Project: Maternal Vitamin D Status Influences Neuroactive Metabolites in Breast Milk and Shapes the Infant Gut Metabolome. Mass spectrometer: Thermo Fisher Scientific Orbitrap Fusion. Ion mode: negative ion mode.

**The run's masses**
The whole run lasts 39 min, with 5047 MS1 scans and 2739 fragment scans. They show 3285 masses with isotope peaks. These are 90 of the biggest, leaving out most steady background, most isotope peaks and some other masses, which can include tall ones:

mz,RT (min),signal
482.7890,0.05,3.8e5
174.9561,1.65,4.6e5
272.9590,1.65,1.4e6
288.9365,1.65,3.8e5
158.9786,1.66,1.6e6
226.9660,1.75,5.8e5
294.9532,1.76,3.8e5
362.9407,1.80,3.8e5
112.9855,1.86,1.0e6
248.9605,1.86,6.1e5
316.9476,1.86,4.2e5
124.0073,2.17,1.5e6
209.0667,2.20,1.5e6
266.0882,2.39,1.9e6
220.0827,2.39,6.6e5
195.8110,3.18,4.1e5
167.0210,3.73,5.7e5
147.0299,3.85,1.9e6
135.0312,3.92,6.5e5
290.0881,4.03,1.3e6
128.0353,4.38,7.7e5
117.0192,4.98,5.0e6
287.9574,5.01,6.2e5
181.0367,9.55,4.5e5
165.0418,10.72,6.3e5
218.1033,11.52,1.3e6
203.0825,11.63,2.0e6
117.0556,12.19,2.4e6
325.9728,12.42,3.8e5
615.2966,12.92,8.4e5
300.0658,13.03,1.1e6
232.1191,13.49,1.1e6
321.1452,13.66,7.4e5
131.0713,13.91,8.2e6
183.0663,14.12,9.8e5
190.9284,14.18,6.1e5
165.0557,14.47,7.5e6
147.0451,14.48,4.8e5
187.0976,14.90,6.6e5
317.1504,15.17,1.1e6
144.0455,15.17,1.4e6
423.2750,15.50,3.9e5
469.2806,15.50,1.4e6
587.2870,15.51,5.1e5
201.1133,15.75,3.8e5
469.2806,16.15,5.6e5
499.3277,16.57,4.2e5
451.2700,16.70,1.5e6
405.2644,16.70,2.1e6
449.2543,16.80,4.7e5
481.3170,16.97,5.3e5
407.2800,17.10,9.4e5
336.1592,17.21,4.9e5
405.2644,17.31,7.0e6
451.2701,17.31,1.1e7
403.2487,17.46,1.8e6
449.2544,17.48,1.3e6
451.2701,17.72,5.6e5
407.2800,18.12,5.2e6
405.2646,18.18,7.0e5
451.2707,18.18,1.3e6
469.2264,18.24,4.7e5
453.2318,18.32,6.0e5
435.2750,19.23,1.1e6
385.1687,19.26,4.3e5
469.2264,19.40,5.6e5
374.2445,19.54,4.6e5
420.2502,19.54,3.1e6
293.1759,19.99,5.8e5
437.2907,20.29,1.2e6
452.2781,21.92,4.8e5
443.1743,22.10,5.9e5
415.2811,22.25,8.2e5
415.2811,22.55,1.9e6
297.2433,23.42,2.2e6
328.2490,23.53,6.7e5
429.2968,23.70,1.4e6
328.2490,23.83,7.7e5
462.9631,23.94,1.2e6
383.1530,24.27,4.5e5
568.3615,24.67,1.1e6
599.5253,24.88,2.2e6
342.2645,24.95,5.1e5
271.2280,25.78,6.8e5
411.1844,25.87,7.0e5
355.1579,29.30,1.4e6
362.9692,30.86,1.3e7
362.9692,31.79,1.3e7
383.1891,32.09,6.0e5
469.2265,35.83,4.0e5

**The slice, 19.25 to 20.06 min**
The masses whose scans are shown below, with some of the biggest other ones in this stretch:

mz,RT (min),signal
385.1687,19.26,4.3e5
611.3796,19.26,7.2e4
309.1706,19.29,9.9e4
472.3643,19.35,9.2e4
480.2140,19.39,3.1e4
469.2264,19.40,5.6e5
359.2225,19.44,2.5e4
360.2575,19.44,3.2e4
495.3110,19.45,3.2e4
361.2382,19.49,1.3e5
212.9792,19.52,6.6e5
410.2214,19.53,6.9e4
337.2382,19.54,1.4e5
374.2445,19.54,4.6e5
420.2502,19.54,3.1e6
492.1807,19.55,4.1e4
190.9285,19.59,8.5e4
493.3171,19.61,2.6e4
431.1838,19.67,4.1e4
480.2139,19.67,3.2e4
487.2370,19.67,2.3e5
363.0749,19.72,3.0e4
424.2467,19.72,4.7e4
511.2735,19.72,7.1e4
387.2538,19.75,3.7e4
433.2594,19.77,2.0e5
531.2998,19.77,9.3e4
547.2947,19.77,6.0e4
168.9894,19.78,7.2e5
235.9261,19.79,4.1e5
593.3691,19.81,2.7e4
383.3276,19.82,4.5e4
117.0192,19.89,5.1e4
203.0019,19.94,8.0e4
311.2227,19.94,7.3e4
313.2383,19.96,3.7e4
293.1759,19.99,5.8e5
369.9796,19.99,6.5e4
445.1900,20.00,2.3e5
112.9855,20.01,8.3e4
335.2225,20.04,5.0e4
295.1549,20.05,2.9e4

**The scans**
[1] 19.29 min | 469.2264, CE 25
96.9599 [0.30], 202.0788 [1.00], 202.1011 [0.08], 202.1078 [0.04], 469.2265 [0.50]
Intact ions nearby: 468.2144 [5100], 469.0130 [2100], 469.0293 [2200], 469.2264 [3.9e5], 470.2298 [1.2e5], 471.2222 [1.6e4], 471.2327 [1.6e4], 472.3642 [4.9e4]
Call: Reads as magnesium adduct ion (MgC18H36N3O8Na-). Estimated probability 0.50.

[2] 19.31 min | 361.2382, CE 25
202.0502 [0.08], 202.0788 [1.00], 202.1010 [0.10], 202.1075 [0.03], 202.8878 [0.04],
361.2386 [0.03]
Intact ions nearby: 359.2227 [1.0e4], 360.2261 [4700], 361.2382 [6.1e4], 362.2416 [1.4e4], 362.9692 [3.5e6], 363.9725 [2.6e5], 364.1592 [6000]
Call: C22H33O4-; most likely C22H34O4 as [M-H]-. No structure assigned. Much of the strong signal is not assigned to this ion.

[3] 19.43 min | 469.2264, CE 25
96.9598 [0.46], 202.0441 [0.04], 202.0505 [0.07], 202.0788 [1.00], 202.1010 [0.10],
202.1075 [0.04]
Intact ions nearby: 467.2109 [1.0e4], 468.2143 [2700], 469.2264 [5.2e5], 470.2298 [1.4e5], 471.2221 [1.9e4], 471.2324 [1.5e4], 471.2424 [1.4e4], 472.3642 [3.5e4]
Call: Reads as magnesium adduct ion (MgC18H36N3O8Na-). Estimated probability 0.50.

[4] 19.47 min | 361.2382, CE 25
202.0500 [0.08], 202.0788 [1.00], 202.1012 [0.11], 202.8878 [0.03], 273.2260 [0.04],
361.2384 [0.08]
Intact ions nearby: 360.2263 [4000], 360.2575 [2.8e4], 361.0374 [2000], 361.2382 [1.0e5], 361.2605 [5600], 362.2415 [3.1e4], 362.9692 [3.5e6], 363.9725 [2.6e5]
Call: C22H33O4-; most likely C22H34O4 as [M-H]-. No structure assigned. Much of the strong signal is not assigned to this ion.

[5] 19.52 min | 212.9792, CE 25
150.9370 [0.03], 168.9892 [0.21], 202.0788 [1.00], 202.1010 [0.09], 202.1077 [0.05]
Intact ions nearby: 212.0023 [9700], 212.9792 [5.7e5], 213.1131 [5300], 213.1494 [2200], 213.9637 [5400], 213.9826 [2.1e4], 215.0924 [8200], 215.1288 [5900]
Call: Ion formula C4F7O2-; adduct and structure open. Much of the strong signal is not assigned to this ion.

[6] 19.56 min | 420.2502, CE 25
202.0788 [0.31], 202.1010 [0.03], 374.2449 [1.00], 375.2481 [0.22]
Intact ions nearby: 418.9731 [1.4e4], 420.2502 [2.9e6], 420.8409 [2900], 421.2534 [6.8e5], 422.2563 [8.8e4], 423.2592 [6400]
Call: Best ion formula, uncertain: C22H34N3O5-. Estimated probability 0.57.
Fragment ions: 374.2449 C21H32N3O3- loss of CH2O2

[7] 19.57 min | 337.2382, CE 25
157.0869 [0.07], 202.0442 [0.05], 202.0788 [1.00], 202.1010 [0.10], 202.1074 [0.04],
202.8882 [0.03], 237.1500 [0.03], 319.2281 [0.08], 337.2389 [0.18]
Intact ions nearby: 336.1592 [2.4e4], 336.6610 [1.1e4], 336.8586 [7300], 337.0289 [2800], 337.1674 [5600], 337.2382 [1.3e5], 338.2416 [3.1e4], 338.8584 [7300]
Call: Best ion formula, uncertain: C20H33O4-. Much of the strong signal is not assigned to this ion.

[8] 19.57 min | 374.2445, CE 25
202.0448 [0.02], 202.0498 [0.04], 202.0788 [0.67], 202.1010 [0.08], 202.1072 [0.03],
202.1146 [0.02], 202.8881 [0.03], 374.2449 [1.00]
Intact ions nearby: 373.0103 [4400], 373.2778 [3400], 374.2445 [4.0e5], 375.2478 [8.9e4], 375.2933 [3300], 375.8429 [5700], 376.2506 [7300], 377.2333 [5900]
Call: Elutes with scan 6, and together they fit one molecule, C21H33N3O3, as [M+HCOO]- there and [M-H]- here. The ion is then C21H32N3O3-.
Fragment ions: 202.0498 C11H8NO3- loss of C10H24N2; 374.2449 precursor

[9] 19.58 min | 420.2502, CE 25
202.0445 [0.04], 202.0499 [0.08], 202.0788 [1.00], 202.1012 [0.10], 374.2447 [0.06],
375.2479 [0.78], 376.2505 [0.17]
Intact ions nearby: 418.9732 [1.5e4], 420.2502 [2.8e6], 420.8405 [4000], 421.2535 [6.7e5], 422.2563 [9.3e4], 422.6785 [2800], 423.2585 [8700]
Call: Elutes with scan 8, and together they fit one molecule, C21H33N3O3, as [M-H]- there and [M+HCOO]- here. The ion is then C22H34N3O5-.
Fragment ions: 202.0499 C11H8NO3-; 374.2447 C21H32N3O3- loss of CH2O2

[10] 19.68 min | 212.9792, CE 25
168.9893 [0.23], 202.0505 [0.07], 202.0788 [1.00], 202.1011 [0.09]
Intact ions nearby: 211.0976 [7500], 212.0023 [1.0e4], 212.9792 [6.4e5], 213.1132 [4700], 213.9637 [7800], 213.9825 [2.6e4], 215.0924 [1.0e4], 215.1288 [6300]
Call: Ion formula C4F7O2-; adduct and structure open. Much of the strong signal is not assigned to this ion.

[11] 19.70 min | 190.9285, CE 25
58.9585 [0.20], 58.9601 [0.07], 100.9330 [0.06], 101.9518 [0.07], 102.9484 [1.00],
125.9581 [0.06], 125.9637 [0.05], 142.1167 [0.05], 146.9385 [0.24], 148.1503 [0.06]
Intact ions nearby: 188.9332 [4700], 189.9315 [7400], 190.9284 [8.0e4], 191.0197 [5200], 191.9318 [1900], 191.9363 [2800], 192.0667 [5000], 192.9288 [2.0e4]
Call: Reads as inorganic or metal-containing ion. Estimated probability 0.80.

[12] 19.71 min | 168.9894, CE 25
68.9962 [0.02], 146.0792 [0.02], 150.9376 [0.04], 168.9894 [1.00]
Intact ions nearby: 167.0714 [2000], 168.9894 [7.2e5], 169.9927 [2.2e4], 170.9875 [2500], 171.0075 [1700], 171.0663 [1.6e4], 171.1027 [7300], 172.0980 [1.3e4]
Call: Best ion formula, uncertain: C3F7-.

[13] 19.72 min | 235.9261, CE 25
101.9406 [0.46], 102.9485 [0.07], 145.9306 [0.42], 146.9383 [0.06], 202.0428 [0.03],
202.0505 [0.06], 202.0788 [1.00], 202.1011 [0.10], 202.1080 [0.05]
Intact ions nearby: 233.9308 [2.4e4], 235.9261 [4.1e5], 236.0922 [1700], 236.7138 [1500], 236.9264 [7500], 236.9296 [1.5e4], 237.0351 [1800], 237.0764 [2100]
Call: Reads as inorganic or metal-containing ion. Estimated probability 0.80.

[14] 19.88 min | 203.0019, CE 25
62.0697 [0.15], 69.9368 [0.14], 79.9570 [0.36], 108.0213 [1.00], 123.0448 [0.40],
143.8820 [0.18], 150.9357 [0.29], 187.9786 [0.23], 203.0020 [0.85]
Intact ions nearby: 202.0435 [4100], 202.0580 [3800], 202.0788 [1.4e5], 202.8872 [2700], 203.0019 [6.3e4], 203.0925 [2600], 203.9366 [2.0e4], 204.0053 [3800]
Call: C7H7O5S-; most likely C7H8O5S as [M-H]-. No structure assigned. Estimated probability 0.94. Class: Organic sulfuric acids and derivatives.
Possible structures for C7H8O5S [M-H]- (probability): 2-Methoxyphenol sulfate, COc1ccccc1OS(=O)(=O)O (12%); 3-Methoxyphenol sulfate, COc1cccc(OS(=O)(=O)O)c1 (3%); none of these (85%)
Fragment ions: 108.0213 C6H4O2-•; 123.0448 C7H7O2- loss of SO3; 187.9786 C6H4O5S-•; 203.0020 precursor

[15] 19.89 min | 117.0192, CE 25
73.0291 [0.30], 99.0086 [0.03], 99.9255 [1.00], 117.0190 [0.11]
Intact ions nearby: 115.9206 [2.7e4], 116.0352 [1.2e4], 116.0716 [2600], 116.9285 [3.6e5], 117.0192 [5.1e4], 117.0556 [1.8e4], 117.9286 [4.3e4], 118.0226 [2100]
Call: C4H5O4-; most likely C4H6O4 as [M-H]-. No structure assigned. The spectrum may be mixed.

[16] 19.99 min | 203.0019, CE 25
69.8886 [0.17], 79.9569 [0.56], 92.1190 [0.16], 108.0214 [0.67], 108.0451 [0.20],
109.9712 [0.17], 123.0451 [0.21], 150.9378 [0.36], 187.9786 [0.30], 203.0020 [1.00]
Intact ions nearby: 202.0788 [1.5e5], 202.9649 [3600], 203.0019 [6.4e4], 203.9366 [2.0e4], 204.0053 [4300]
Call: Neutral losses: SO3 to 123.0451. Formula: undetermined. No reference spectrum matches.

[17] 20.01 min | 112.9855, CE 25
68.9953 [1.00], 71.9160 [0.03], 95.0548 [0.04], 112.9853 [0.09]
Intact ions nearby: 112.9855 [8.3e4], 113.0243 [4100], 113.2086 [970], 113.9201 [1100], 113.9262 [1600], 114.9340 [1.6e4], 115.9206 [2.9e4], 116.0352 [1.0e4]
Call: Tentatively Trifluoroacetic acid, O=C(O)C(F)(F)F (C2HF3O2, [M-H]-). Estimated probability 0.51. Class: Carboxylic acids and derivatives.
Possible structures for C2HF3O2 [M-H]- (probability): Trifluoroacetic acid, O=C(O)C(F)(F)F (51%); 2,2-difluoro-2-hydroxyacetyl fluoride, O=C(F)C(O)(F)F (10%); difluoromethyl carbonofluoridate, O=C(F)OC(F)F (4%); none of these (35%)
Fragment ions: 68.9953 CF3- loss of CO2; 112.9853 precursor

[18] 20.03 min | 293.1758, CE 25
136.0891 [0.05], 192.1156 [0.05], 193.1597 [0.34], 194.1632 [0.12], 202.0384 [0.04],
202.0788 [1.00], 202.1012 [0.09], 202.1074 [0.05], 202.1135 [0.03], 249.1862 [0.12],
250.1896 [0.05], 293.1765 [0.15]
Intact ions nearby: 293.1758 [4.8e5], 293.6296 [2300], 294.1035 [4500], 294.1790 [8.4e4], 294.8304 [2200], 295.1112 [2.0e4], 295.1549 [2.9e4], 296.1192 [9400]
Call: Best ion formula, uncertain: C17H25O4-. Much of the strong signal is not assigned to this ion.

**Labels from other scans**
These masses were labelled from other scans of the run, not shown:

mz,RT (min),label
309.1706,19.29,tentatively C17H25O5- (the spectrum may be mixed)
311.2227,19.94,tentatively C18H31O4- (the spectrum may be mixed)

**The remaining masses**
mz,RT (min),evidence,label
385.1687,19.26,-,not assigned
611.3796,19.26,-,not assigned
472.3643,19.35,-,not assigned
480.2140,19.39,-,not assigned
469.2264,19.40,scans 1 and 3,probably a magnesium adduct ion
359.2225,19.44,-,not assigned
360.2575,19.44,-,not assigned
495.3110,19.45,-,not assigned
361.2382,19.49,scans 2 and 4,probably C22H34O4 [M-H]- (the spectrum may be mixed)
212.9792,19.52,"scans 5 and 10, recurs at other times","probably C4F7O2- (the spectrum may be mixed) (perhaps background, or a peak's tail)"
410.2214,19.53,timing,probably [M+Cl]- of the molecule that gives 374.2445 (C21H33N3O3)
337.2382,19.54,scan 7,tentatively C20H33O4- (the spectrum may be mixed)
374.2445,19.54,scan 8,probably C21H33N3O3 [M-H]-
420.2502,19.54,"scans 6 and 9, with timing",probably [M+HCOO]- of the molecule that gives 374.2445 (C21H33N3O3)
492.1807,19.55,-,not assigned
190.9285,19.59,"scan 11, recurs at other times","probably an inorganic or metal-containing ion (perhaps background, or a peak's tail)"
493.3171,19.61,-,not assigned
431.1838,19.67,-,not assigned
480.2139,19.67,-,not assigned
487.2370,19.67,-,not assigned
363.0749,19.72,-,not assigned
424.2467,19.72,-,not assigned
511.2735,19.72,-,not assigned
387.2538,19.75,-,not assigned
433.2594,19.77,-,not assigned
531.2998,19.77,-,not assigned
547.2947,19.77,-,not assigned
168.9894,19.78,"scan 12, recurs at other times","tentatively C3F7- (perhaps background, or a peak's tail)"
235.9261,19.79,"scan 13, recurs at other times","probably an inorganic or metal-containing ion (perhaps background, or a peak's tail)"
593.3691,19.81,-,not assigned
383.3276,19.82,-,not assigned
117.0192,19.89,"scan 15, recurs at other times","probably C4H6O4 [M-H]- (the spectrum may be mixed) (perhaps background, or a peak's tail)"
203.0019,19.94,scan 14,probably C7H8O5S [M-H]-
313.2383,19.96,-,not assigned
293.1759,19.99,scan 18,tentatively C17H25O4- (the spectrum may be mixed)
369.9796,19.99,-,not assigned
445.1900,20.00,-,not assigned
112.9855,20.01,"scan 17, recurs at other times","tentatively Trifluoroacetic acid, C2HF3O2 [M-H]-, usually a lab contaminant (perhaps background, or a peak's tail)"
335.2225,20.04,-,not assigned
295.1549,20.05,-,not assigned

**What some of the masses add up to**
- At 19.54 min, 3 masses probably come from one molecule, C21H33N3O3: 374.2445 [M-H]-, 420.2502 [M+HCOO]- and 410.2214 [M+Cl]-.